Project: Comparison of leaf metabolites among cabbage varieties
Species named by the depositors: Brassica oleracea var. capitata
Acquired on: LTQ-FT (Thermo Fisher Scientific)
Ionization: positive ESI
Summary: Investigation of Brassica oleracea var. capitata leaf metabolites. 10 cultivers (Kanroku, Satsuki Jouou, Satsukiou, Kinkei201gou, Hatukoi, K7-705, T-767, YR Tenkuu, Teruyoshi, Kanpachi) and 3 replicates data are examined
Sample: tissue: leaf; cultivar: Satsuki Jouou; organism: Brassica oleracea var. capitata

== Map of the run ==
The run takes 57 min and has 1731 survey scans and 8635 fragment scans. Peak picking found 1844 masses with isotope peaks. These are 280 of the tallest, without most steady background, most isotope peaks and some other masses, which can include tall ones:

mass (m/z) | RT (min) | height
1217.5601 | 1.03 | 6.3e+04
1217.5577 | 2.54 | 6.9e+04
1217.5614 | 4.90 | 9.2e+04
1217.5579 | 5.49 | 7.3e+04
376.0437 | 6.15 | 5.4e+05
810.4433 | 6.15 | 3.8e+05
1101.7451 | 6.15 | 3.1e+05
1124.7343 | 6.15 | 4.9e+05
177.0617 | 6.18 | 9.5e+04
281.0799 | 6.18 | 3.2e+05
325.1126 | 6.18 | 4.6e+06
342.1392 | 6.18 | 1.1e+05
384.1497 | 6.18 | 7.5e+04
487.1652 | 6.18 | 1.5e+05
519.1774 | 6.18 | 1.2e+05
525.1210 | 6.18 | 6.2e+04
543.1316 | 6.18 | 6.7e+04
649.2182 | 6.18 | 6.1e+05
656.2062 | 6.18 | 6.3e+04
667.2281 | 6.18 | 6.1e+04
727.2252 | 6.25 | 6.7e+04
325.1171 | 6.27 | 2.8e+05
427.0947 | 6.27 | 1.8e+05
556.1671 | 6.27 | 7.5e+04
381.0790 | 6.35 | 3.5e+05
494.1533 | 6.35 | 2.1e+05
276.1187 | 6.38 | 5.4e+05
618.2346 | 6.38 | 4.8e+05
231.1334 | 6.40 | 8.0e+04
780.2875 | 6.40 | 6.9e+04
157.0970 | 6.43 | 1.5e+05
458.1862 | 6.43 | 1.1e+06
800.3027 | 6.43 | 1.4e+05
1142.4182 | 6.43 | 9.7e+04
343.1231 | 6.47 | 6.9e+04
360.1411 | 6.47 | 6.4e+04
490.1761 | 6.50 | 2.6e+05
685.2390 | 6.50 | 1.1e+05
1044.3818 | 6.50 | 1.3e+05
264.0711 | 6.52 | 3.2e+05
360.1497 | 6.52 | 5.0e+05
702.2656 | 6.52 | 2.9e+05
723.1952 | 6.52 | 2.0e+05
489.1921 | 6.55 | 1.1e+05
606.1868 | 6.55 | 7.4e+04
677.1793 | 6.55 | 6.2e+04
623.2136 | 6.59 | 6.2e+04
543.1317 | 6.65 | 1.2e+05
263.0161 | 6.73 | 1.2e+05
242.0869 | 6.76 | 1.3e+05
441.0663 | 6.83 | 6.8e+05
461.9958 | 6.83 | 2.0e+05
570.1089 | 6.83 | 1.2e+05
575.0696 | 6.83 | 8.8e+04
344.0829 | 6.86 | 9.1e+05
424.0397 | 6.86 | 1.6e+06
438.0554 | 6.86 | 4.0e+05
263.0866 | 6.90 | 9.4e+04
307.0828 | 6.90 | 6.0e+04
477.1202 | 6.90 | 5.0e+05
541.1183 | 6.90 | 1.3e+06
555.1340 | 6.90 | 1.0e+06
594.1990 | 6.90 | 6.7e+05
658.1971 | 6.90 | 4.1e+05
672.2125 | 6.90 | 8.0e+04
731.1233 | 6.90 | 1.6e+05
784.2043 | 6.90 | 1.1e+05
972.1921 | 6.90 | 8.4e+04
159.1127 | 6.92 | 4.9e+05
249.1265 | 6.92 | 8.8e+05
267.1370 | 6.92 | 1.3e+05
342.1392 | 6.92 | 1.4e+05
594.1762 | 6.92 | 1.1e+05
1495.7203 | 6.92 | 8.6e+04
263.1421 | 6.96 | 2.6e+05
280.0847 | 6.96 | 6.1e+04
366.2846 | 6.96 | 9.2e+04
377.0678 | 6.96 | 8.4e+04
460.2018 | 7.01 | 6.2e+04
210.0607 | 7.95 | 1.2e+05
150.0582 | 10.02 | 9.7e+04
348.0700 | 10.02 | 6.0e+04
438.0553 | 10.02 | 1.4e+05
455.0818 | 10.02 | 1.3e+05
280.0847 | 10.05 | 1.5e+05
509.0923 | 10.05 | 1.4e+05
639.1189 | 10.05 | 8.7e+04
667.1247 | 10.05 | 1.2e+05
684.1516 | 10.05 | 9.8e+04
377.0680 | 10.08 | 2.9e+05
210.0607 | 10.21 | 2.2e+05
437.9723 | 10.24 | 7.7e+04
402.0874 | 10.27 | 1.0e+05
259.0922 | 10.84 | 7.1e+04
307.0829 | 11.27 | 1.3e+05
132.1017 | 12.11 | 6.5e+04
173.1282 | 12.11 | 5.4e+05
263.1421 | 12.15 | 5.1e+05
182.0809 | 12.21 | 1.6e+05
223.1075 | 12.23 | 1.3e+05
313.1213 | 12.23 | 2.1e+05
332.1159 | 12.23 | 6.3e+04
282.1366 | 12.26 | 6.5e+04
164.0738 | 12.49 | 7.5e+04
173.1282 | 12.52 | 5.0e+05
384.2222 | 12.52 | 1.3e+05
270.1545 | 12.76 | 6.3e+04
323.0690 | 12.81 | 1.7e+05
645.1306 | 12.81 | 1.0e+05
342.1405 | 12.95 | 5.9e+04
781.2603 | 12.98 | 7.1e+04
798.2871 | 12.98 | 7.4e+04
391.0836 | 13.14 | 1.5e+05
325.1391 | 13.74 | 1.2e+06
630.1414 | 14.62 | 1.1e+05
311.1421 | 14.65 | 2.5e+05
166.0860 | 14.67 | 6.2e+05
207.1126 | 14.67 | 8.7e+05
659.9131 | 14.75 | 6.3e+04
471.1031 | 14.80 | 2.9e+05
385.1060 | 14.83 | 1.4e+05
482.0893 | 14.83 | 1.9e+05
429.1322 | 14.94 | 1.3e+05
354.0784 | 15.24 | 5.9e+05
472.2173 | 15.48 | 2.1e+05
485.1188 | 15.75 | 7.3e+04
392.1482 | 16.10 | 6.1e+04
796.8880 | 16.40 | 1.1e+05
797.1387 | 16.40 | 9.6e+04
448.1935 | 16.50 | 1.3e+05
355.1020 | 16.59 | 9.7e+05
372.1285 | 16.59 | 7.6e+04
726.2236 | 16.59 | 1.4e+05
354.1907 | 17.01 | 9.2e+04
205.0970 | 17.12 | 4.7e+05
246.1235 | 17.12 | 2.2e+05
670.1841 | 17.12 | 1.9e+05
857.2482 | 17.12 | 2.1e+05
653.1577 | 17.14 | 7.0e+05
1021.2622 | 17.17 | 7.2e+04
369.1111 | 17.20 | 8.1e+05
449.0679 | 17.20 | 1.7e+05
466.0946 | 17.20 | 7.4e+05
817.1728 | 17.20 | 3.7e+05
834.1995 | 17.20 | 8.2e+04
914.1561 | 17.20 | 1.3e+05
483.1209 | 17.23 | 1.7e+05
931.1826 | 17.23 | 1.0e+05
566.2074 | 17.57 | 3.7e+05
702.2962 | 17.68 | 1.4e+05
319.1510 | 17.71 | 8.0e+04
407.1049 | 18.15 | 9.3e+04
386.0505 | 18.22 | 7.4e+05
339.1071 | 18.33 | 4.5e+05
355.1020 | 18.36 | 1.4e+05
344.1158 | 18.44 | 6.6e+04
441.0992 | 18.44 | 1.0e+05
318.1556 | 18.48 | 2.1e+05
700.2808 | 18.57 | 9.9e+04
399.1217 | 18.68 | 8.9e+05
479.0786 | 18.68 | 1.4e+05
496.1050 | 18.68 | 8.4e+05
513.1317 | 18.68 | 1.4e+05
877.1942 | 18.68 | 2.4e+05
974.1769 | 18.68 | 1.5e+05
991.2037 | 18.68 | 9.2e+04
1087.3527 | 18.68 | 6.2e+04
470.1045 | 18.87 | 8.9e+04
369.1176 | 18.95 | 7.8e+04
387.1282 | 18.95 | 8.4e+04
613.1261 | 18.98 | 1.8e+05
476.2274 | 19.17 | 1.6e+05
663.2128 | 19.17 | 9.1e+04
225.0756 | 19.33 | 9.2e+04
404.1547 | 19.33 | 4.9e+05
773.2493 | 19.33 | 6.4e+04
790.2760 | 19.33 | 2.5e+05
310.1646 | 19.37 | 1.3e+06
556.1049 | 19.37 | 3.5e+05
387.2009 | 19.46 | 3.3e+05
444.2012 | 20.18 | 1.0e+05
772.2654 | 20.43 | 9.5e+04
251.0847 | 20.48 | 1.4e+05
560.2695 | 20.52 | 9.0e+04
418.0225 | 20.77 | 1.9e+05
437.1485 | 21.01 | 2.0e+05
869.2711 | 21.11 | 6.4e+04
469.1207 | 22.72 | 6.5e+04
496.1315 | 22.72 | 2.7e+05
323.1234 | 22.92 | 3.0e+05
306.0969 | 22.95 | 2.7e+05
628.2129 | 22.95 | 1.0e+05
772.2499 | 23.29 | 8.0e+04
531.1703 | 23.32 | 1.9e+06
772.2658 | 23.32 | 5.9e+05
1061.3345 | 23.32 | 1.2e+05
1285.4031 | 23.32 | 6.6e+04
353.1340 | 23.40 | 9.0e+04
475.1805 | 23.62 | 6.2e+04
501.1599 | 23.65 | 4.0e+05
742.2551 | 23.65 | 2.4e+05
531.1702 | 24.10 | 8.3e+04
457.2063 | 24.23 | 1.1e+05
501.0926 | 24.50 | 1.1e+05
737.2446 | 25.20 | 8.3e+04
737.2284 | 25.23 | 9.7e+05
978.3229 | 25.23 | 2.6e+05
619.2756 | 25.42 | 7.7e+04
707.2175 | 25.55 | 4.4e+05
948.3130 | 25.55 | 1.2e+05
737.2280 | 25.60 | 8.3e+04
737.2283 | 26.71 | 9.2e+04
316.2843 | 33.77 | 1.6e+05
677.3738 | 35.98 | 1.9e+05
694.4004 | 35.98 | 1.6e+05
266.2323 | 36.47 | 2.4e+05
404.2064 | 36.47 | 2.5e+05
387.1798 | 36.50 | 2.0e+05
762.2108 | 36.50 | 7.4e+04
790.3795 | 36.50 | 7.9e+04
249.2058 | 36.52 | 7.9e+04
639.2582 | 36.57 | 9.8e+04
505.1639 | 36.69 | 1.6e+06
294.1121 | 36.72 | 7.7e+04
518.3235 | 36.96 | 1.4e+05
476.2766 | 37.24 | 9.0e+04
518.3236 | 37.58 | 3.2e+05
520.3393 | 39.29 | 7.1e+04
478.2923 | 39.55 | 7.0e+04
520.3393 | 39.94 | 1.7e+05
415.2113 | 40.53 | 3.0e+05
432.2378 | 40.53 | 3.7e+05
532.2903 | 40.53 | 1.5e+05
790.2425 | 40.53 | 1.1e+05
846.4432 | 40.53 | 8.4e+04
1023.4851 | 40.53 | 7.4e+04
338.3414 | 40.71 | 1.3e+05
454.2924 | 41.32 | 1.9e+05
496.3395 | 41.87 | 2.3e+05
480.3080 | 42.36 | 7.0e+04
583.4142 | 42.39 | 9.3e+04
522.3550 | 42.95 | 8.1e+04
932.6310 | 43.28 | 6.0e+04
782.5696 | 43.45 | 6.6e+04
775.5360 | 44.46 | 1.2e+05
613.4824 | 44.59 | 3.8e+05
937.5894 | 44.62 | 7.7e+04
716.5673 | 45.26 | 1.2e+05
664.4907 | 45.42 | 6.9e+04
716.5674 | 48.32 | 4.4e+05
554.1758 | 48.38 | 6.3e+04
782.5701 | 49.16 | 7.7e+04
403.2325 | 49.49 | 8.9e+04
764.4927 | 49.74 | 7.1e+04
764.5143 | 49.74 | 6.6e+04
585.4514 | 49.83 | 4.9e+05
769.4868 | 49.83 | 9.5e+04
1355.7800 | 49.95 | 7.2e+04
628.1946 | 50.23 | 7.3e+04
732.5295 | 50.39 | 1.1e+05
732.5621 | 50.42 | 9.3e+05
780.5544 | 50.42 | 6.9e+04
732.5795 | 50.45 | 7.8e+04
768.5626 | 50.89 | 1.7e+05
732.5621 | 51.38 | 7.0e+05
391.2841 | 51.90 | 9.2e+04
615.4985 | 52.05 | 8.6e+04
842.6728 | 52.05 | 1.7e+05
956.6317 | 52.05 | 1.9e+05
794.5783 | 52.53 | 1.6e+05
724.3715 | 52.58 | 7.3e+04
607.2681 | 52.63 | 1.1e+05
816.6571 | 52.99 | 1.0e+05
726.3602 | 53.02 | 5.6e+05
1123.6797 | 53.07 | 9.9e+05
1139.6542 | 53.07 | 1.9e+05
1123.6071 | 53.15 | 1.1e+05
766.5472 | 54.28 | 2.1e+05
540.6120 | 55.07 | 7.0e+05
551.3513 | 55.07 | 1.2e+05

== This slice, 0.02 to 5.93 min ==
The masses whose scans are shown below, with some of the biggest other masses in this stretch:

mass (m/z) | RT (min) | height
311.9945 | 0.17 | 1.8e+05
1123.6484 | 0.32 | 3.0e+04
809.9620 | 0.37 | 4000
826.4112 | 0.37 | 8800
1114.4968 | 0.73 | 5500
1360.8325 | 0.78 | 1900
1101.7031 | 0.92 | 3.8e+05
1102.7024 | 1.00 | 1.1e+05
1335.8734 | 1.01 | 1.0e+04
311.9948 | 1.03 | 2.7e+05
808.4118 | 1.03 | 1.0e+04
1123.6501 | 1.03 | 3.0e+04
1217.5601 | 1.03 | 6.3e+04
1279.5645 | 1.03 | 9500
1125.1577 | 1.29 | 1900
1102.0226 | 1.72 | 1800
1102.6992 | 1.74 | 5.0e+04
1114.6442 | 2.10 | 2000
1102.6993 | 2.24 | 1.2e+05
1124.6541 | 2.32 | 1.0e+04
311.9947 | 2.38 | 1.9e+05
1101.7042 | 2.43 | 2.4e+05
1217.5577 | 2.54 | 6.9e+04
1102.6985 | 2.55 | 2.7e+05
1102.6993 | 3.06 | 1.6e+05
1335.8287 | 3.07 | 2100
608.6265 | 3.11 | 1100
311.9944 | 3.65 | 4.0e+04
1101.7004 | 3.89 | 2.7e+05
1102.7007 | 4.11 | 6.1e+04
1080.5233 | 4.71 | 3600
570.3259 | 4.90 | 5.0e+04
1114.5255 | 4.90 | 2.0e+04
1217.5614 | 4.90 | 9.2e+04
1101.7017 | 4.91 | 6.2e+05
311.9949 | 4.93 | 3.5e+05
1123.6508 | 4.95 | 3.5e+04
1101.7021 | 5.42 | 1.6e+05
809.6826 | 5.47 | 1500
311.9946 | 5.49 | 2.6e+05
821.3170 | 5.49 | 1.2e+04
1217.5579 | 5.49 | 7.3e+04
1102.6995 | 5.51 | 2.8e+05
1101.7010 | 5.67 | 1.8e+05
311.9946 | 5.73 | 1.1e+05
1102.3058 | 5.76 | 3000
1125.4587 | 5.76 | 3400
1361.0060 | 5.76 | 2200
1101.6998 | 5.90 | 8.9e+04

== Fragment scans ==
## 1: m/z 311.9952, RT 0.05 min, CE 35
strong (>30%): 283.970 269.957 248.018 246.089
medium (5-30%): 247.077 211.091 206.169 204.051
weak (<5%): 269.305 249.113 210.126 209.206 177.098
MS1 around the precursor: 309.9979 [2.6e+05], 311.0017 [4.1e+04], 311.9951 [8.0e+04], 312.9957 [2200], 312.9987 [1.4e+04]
Reads as inorganic or metal-containing ion. This scan alone may not settle the call.

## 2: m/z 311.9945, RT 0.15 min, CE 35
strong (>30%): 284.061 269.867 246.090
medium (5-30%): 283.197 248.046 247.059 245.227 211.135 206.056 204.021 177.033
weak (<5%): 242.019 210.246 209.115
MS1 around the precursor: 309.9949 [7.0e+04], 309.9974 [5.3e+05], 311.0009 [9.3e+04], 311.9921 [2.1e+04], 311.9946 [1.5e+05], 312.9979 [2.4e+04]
Reads as inorganic or metal-containing ion. This scan alone may not settle the call.

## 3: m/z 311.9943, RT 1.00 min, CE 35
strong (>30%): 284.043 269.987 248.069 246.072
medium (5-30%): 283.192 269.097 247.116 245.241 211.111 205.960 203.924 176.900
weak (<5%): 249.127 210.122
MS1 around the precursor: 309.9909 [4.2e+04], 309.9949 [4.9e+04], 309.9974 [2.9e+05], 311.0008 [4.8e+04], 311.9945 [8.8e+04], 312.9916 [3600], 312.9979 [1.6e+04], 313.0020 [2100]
Reads as inorganic or metal-containing ion. This scan alone may not settle the call.

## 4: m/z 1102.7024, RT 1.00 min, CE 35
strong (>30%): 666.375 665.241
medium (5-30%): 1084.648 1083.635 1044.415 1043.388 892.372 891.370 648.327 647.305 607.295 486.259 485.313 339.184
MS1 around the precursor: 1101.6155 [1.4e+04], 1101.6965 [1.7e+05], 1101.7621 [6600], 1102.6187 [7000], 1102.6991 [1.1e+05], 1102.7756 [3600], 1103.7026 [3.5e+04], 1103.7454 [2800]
[M+H]+ of C60H92N8O11; a weak lead is Aureobasidin A, CCC(C)C1NC(=O)C2CCCN2C(=O)C(Cc2ccccc2)N(C)C(=O)C(Cc2ccccc2)NC(=O)C(C(C)C)N(C)C(=O)C(C(C)CC)OC(=O)C(C(C)(C)O)N(C)C(=O)C(CC(C)C)NC(=O)C(C(C)C)N(C)C1=O or something close to it. The selected precursor is its M+1 isotope peak.

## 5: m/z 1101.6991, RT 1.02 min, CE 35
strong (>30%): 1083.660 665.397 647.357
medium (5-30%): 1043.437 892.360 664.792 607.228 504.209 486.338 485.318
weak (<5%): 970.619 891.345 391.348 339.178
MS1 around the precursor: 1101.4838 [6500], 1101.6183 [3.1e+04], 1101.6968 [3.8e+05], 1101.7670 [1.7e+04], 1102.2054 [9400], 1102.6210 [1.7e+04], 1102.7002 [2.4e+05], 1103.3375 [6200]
[M+H]+ of C60H92N8O11; a weak lead is Aureobasidin A, CCC(C)C1NC(=O)C2CCCN2C(=O)C(Cc2ccccc2)N(C)C(=O)C(Cc2ccccc2)NC(=O)C(C(C)C)N(C)C(=O)C(C(C)CC)OC(=O)C(C(C)(C)O)N(C)C(=O)C(CC(C)C)NC(=O)C(C(C)C)N(C)C1=O or something close to it.

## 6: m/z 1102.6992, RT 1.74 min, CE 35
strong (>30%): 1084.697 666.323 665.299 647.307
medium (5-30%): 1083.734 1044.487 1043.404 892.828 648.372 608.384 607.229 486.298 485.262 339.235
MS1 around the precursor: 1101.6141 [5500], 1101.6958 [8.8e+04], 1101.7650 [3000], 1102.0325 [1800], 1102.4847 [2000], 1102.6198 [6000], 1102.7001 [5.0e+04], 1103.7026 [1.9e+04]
[M+H]+ of C60H92N8O11; a weak lead is Aureobasidin A, CCC(C)C1NC(=O)C2CCCN2C(=O)C(Cc2ccccc2)N(C)C(=O)C(Cc2ccccc2)NC(=O)C(C(C)C)N(C)C(=O)C(C(C)CC)OC(=O)C(C(C)(C)O)N(C)C(=O)C(CC(C)C)NC(=O)C(C(C)C)N(C)C1=O or something close to it. The selected precursor is its M+1 isotope peak.

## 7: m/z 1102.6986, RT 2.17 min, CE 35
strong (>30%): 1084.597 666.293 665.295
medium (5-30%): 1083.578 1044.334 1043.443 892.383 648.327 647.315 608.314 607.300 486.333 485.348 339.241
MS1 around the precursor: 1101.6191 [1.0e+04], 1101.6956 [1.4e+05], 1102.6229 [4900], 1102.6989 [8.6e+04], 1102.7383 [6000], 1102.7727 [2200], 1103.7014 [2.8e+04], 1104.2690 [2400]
[M+H]+ of C60H92N8O11; a weak lead is Aureobasidin A, CCC(C)C1NC(=O)C2CCCN2C(=O)C(Cc2ccccc2)N(C)C(=O)C(Cc2ccccc2)NC(=O)C(C(C)C)N(C)C(=O)C(C(C)CC)OC(=O)C(C(C)(C)O)N(C)C(=O)C(CC(C)C)NC(=O)C(C(C)C)N(C)C1=O or something close to it. The selected precursor is its M+1 isotope peak.

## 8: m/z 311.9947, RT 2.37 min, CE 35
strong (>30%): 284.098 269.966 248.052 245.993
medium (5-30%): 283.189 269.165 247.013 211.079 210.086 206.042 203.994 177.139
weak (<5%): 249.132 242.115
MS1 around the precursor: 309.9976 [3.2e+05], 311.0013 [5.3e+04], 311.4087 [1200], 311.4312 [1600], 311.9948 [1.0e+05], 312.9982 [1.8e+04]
Reads as inorganic or metal-containing ion. This scan alone may not settle the call.

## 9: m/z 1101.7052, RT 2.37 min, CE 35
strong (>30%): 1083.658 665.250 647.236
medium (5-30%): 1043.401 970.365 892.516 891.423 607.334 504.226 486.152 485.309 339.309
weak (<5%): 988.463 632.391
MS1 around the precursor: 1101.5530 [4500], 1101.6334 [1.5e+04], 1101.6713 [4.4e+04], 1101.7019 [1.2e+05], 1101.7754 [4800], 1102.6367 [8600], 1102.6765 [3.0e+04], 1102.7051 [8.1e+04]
[M+H]+ of C60H92N8O11; a weak lead is Aureobasidin A, CCC(C)C1NC(=O)C2CCCN2C(=O)C(Cc2ccccc2)N(C)C(=O)C(Cc2ccccc2)NC(=O)C(C(C)C)N(C)C(=O)C(C(C)CC)OC(=O)C(C(C)(C)O)N(C)C(=O)C(CC(C)C)NC(=O)C(C(C)C)N(C)C1=O or something close to it. This scan alone may not settle the call.

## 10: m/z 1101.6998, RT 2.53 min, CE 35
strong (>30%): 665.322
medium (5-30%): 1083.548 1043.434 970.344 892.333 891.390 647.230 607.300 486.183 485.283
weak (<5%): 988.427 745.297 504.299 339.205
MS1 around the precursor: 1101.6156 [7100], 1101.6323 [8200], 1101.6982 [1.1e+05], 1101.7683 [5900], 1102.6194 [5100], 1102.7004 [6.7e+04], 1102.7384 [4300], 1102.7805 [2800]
[M+H]+ of C60H92N8O11; a weak lead is Aureobasidin A, CCC(C)C1NC(=O)C2CCCN2C(=O)C(Cc2ccccc2)N(C)C(=O)C(Cc2ccccc2)NC(=O)C(C(C)C)N(C)C(=O)C(C(C)CC)OC(=O)C(C(C)(C)O)N(C)C(=O)C(CC(C)C)NC(=O)C(C(C)C)N(C)C1=O or something close to it. This scan alone may not settle the call.

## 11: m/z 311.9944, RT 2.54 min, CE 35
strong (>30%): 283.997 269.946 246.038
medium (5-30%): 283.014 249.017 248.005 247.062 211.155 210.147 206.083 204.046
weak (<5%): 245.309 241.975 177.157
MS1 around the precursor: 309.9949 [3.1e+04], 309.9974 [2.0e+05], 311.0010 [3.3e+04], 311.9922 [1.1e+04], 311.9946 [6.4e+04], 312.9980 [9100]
Reads as inorganic or metal-containing ion. This scan alone may not settle the call.

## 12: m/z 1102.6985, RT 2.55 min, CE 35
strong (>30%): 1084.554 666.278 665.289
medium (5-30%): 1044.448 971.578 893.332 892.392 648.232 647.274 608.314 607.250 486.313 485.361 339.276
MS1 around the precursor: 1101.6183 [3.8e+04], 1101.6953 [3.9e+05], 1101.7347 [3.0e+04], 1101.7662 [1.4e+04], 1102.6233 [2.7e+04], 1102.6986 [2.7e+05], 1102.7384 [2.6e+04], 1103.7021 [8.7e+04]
[M+H]+ of C60H92N8O11; a weak lead is Aureobasidin A, CCC(C)C1NC(=O)C2CCCN2C(=O)C(Cc2ccccc2)N(C)C(=O)C(Cc2ccccc2)NC(=O)C(C(C)C)N(C)C(=O)C(C(C)CC)OC(=O)C(C(C)(C)O)N(C)C(=O)C(CC(C)C)NC(=O)C(C(C)C)N(C)C1=O or something close to it. The selected precursor is its M+1 isotope peak.

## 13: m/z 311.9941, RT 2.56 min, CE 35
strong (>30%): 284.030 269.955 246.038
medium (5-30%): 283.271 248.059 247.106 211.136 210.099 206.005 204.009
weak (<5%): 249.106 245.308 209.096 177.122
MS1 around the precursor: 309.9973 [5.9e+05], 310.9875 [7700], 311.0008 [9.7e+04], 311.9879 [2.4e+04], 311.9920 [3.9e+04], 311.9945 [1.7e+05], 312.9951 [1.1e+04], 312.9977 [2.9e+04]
Reads as inorganic or metal-containing ion. This scan alone may not settle the call.

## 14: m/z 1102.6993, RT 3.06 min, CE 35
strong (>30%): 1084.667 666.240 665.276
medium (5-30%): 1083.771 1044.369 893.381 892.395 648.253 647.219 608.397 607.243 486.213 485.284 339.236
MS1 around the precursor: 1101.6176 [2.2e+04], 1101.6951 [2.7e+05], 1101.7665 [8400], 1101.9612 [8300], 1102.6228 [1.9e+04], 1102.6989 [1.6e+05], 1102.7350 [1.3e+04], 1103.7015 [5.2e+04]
[M+H]+ of C60H92N8O11; a weak lead is Aureobasidin A, CCC(C)C1NC(=O)C2CCCN2C(=O)C(Cc2ccccc2)N(C)C(=O)C(Cc2ccccc2)NC(=O)C(C(C)C)N(C)C(=O)C(C(C)CC)OC(=O)C(C(C)(C)O)N(C)C(=O)C(CC(C)C)NC(=O)C(C(C)C)N(C)C1=O or something close to it. The selected precursor is its M+1 isotope peak.

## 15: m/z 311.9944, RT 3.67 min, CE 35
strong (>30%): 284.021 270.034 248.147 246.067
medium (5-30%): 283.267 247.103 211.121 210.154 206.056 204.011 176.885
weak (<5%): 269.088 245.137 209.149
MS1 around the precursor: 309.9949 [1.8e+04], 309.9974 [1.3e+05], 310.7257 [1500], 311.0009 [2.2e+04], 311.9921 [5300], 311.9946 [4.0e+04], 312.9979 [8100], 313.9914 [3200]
Reads as metal adduct ion. This scan alone may not settle the call.

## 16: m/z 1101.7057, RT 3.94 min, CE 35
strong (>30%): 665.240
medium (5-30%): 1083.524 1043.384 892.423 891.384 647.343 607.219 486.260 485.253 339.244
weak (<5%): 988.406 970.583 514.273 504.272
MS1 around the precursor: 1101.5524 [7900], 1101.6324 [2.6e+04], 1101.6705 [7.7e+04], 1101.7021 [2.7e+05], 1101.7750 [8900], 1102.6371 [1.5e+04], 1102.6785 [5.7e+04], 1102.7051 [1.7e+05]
[M+H]+ of C60H92N8O11; a weak lead is Aureobasidin A, CCC(C)C1NC(=O)C2CCCN2C(=O)C(Cc2ccccc2)N(C)C(=O)C(Cc2ccccc2)NC(=O)C(C(C)C)N(C)C(=O)C(C(C)CC)OC(=O)C(C(C)(C)O)N(C)C(=O)C(CC(C)C)NC(=O)C(C(C)C)N(C)C1=O or something close to it. This scan alone may not settle the call.

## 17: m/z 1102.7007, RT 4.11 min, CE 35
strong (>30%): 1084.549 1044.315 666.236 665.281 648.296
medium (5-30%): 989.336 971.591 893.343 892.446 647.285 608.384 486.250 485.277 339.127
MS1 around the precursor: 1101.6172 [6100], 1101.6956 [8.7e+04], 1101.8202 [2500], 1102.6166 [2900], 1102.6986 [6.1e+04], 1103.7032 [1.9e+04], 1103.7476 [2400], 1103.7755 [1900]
[M+H]+ of C60H92N8O11; a weak lead is Aureobasidin A, CCC(C)C1NC(=O)C2CCCN2C(=O)C(Cc2ccccc2)N(C)C(=O)C(Cc2ccccc2)NC(=O)C(C(C)C)N(C)C(=O)C(C(C)CC)OC(=O)C(C(C)(C)O)N(C)C(=O)C(CC(C)C)NC(=O)C(C(C)C)N(C)C1=O or something close to it. The selected precursor is its M+1 isotope peak.

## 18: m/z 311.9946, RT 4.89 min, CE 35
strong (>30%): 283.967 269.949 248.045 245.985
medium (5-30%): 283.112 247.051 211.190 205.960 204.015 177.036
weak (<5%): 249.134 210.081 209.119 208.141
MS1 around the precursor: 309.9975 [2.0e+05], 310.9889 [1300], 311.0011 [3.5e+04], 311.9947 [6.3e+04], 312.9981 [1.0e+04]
Reads as inorganic or metal-containing ion. This scan alone may not settle the call.

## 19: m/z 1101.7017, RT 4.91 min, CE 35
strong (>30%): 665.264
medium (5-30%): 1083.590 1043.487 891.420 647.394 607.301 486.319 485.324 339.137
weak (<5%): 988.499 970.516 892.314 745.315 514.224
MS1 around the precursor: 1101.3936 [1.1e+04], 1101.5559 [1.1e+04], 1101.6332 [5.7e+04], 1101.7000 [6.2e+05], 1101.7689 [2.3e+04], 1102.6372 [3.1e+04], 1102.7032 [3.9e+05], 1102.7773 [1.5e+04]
[M+H]+ of C60H92N8O11; a weak lead is Aureobasidin A, CCC(C)C1NC(=O)C2CCCN2C(=O)C(Cc2ccccc2)N(C)C(=O)C(Cc2ccccc2)NC(=O)C(C(C)C)N(C)C(=O)C(C(C)CC)OC(=O)C(C(C)(C)O)N(C)C(=O)C(CC(C)C)NC(=O)C(C(C)C)N(C)C1=O or something close to it. This scan alone may not settle the call.

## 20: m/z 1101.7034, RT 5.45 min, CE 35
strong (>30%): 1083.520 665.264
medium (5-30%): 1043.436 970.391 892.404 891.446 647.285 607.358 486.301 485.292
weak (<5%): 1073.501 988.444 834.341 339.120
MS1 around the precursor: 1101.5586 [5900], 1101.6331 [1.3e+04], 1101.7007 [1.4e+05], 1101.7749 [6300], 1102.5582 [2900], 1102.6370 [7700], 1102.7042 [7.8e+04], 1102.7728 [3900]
[M+H]+ of C60H92N8O11; a weak lead is Aureobasidin A, CCC(C)C1NC(=O)C2CCCN2C(=O)C(Cc2ccccc2)N(C)C(=O)C(Cc2ccccc2)NC(=O)C(C(C)C)N(C)C(=O)C(C(C)CC)OC(=O)C(C(C)(C)O)N(C)C(=O)C(CC(C)C)NC(=O)C(C(C)C)N(C)C1=O or something close to it. This scan alone may not settle the call.

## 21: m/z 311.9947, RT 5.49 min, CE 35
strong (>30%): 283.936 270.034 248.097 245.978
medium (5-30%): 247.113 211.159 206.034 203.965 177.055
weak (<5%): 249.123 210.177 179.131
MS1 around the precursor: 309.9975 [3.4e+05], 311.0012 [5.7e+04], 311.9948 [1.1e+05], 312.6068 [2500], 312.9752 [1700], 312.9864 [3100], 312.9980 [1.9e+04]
Reads as inorganic or metal-containing ion. This scan alone may not settle the call.

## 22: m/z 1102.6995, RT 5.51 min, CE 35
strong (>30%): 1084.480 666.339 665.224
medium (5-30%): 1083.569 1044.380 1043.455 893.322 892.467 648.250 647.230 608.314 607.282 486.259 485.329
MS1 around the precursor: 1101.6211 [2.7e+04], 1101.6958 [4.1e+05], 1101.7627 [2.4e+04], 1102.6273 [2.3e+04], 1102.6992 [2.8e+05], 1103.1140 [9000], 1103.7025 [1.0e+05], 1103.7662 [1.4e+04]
[M+H]+ of C60H92N8O11; a weak lead is Aureobasidin A, CCC(C)C1NC(=O)C2CCCN2C(=O)C(Cc2ccccc2)N(C)C(=O)C(Cc2ccccc2)NC(=O)C(C(C)C)N(C)C(=O)C(C(C)CC)OC(=O)C(C(C)(C)O)N(C)C(=O)C(CC(C)C)NC(=O)C(C(C)C)N(C)C1=O or something close to it. The selected precursor is its M+1 isotope peak.

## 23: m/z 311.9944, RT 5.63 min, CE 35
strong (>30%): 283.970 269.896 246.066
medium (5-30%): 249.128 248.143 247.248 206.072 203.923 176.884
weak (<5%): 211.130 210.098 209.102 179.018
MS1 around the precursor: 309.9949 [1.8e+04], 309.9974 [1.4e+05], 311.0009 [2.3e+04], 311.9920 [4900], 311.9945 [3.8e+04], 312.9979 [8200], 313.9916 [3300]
Reads as inorganic or metal-containing ion. This scan alone may not settle the call.

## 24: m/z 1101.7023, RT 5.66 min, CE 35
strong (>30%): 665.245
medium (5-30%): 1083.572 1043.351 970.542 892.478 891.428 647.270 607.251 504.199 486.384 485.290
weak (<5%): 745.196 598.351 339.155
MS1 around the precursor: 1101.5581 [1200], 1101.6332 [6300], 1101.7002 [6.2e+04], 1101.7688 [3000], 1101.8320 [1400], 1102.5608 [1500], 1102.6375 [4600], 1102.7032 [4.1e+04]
Peaks explained: 892.478 C46H66N7O11+, 665.245 C33H37N4O11+. [M+H]+ of C60H92N8O11; a weak lead is Aureobasidin A, CCC(C)C1NC(=O)C2CCCN2C(=O)C(Cc2ccccc2)N(C)C(=O)C(Cc2ccccc2)NC(=O)C(C(C)C)N(C)C(=O)C(C(C)CC)OC(=O)C(C(C)(C)O)N(C)C(=O)C(CC(C)C)NC(=O)C(C(C)C)N(C)C1=O or something close to it.

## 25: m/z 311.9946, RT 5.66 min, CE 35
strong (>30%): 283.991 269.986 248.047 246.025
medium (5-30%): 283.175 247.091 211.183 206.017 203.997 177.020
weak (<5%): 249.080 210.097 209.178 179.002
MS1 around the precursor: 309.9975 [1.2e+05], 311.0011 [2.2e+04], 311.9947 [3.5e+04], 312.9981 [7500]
Reads as metal adduct ion. This scan alone may not settle the call.

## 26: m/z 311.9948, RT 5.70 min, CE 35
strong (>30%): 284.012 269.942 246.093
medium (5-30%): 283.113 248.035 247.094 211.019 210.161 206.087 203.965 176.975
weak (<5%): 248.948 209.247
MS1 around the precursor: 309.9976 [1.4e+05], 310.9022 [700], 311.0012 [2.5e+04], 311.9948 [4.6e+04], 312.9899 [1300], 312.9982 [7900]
Reads as metal adduct ion. This scan alone may not settle the call.

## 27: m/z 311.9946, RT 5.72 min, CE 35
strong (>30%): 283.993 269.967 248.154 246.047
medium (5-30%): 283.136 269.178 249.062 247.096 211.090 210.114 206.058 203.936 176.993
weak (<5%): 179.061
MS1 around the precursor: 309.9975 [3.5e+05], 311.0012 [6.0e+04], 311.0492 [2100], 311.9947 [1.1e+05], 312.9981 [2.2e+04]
Reads as metal adduct ion. This scan alone may not settle the call.

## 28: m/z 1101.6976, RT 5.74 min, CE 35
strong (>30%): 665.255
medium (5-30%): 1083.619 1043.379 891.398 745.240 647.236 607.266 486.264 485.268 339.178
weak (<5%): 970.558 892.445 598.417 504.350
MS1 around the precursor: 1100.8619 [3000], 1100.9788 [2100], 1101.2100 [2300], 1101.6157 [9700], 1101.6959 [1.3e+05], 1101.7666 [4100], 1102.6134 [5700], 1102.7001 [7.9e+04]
[M+H]+ of C60H92N8O11; a weak lead is Aureobasidin A, CCC(C)C1NC(=O)C2CCCN2C(=O)C(Cc2ccccc2)N(C)C(=O)C(Cc2ccccc2)NC(=O)C(C(C)C)N(C)C(=O)C(C(C)CC)OC(=O)C(C(C)(C)O)N(C)C(=O)C(CC(C)C)NC(=O)C(C(C)C)N(C)C1=O or something close to it.

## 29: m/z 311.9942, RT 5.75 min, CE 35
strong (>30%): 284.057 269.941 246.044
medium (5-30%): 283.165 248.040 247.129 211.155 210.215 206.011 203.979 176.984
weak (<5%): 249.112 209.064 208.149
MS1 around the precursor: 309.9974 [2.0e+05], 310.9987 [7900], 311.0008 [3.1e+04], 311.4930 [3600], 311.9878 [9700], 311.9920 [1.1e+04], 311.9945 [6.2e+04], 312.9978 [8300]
Reads as metal adduct ion. This scan alone may not settle the call.

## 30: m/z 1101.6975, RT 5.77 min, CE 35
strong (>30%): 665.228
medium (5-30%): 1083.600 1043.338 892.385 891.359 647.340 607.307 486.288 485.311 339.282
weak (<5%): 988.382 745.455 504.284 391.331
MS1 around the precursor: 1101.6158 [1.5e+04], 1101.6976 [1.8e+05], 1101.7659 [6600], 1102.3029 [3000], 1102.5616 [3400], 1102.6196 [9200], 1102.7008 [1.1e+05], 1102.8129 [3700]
[M+H]+ of C60H92N8O11; a weak lead is Aureobasidin A, CCC(C)C1NC(=O)C2CCCN2C(=O)C(Cc2ccccc2)N(C)C(=O)C(Cc2ccccc2)NC(=O)C(C(C)C)N(C)C(=O)C(C(C)CC)OC(=O)C(C(C)(C)O)N(C)C(=O)C(CC(C)C)NC(=O)C(C(C)C)N(C)C1=O or something close to it.

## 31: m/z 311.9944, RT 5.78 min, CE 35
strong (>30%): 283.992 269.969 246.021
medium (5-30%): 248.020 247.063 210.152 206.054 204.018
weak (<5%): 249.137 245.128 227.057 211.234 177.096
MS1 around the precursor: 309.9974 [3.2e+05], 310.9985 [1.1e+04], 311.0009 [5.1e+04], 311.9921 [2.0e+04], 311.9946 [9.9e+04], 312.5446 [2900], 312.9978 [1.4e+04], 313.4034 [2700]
Reads as metal adduct ion. This scan alone may not settle the call.

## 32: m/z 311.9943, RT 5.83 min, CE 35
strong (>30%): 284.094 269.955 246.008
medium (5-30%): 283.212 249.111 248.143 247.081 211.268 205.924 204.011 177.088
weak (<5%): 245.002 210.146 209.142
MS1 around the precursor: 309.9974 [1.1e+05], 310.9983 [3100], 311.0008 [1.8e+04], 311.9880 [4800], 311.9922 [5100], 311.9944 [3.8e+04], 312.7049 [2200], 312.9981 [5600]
Reads as inorganic or metal-containing ion. This scan alone may not settle the call.

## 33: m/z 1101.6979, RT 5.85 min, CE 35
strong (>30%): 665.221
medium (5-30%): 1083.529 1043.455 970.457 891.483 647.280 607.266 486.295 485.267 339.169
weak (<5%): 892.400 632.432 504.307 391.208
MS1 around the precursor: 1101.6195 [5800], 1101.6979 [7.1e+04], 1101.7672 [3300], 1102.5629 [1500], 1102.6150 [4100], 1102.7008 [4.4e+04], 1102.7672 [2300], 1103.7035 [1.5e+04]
Assigned product ions: 891.483 C47H67N6O11+, 665.221 C31H33N6O11+. [M+H]+ of C60H92N8O11; a weak lead is Aureobasidin A, CCC(C)C1NC(=O)C2CCCN2C(=O)C(Cc2ccccc2)N(C)C(=O)C(Cc2ccccc2)NC(=O)C(C(C)C)N(C)C(=O)C(C(C)CC)OC(=O)C(C(C)(C)O)N(C)C(=O)C(CC(C)C)NC(=O)C(C(C)C)N(C)C1=O or something close to it.

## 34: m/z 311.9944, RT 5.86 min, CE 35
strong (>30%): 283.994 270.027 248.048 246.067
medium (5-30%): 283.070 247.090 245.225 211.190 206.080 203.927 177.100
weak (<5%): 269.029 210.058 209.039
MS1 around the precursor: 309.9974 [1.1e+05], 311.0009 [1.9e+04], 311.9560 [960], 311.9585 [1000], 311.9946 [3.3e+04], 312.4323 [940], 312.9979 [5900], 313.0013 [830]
Reads as inorganic or metal-containing ion. This scan alone may not settle the call.

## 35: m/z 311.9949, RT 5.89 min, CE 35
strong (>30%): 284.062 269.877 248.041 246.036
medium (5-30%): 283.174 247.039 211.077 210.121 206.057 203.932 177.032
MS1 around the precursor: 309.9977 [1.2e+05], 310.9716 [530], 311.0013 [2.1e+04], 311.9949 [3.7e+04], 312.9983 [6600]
Reads as inorganic or metal-containing ion. This scan alone may not settle the call.

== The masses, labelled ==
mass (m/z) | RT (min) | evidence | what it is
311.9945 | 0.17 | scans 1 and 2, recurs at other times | probably an inorganic or metal-containing ion (perhaps background, or a peak's tail)
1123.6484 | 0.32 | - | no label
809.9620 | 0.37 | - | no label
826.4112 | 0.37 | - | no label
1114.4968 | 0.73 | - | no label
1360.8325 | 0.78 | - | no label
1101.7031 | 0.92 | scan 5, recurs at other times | tentatively Aureobasidin A or an isomer, C60H92N8O11 [M+H]+ (perhaps background, or a peak's tail)
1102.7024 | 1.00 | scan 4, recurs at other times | perhaps an isotope peak of C60H93N8O11+ (perhaps background, or a peak's tail)
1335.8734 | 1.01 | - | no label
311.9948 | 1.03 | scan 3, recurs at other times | probably an inorganic or metal-containing ion (perhaps background, or a peak's tail)
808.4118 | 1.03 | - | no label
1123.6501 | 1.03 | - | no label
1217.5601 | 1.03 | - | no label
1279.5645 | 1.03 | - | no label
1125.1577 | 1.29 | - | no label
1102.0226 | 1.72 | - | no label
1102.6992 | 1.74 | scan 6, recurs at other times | perhaps an isotope peak of C60H93N8O11+ (perhaps background, or a peak's tail)
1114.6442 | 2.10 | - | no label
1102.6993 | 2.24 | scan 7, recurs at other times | perhaps an isotope peak of C60H93N8O11+ (perhaps background, or a peak's tail)
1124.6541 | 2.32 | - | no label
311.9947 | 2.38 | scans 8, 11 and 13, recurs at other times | probably an inorganic or metal-containing ion (perhaps background, or a peak's tail)
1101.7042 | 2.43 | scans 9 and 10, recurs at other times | tentatively Aureobasidin A or an isomer, C60H92N8O11 [M+H]+ (perhaps background, or a peak's tail)
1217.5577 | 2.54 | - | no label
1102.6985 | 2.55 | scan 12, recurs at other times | perhaps an isotope peak of C60H93N8O11+ (perhaps background, or a peak's tail)
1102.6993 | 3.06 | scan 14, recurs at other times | perhaps an isotope peak of C60H93N8O11+ (perhaps background, or a peak's tail)
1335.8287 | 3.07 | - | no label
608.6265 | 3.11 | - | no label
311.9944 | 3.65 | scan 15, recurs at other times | probably a metal adduct ion (perhaps background, or a peak's tail)
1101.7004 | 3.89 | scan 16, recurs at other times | tentatively Aureobasidin A or an isomer, C60H92N8O11 [M+H]+ (perhaps background, or a peak's tail)
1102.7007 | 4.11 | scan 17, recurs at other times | perhaps an isotope peak of C60H93N8O11+ (perhaps background, or a peak's tail)
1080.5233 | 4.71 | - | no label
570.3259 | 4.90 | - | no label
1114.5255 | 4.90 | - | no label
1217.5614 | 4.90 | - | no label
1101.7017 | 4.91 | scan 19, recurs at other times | tentatively Aureobasidin A or an isomer, C60H92N8O11 [M+H]+ (perhaps background, or a peak's tail)
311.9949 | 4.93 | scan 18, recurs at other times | probably an inorganic or metal-containing ion (perhaps background, or a peak's tail)
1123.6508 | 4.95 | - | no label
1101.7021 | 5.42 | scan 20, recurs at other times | tentatively Aureobasidin A or an isomer, C60H92N8O11 [M+H]+ (perhaps background, or a peak's tail)
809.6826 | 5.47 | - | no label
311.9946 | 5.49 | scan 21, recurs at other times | probably an inorganic or metal-containing ion (perhaps background, or a peak's tail)
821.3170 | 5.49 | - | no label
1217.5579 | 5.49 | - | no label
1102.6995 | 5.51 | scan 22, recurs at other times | perhaps an isotope peak of C60H93N8O11+ (perhaps background, or a peak's tail)
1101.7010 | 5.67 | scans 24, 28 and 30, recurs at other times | tentatively Aureobasidin A or an isomer, C60H92N8O11 [M+H]+ (perhaps background, or a peak's tail)
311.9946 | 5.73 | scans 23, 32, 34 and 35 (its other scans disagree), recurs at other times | probably an inorganic or metal-containing ion (perhaps background, or a peak's tail)
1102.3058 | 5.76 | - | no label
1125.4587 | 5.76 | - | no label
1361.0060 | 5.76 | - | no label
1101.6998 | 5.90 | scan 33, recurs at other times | tentatively Aureobasidin A or an isomer, C60H92N8O11 [M+H]+ (perhaps background, or a peak's tail)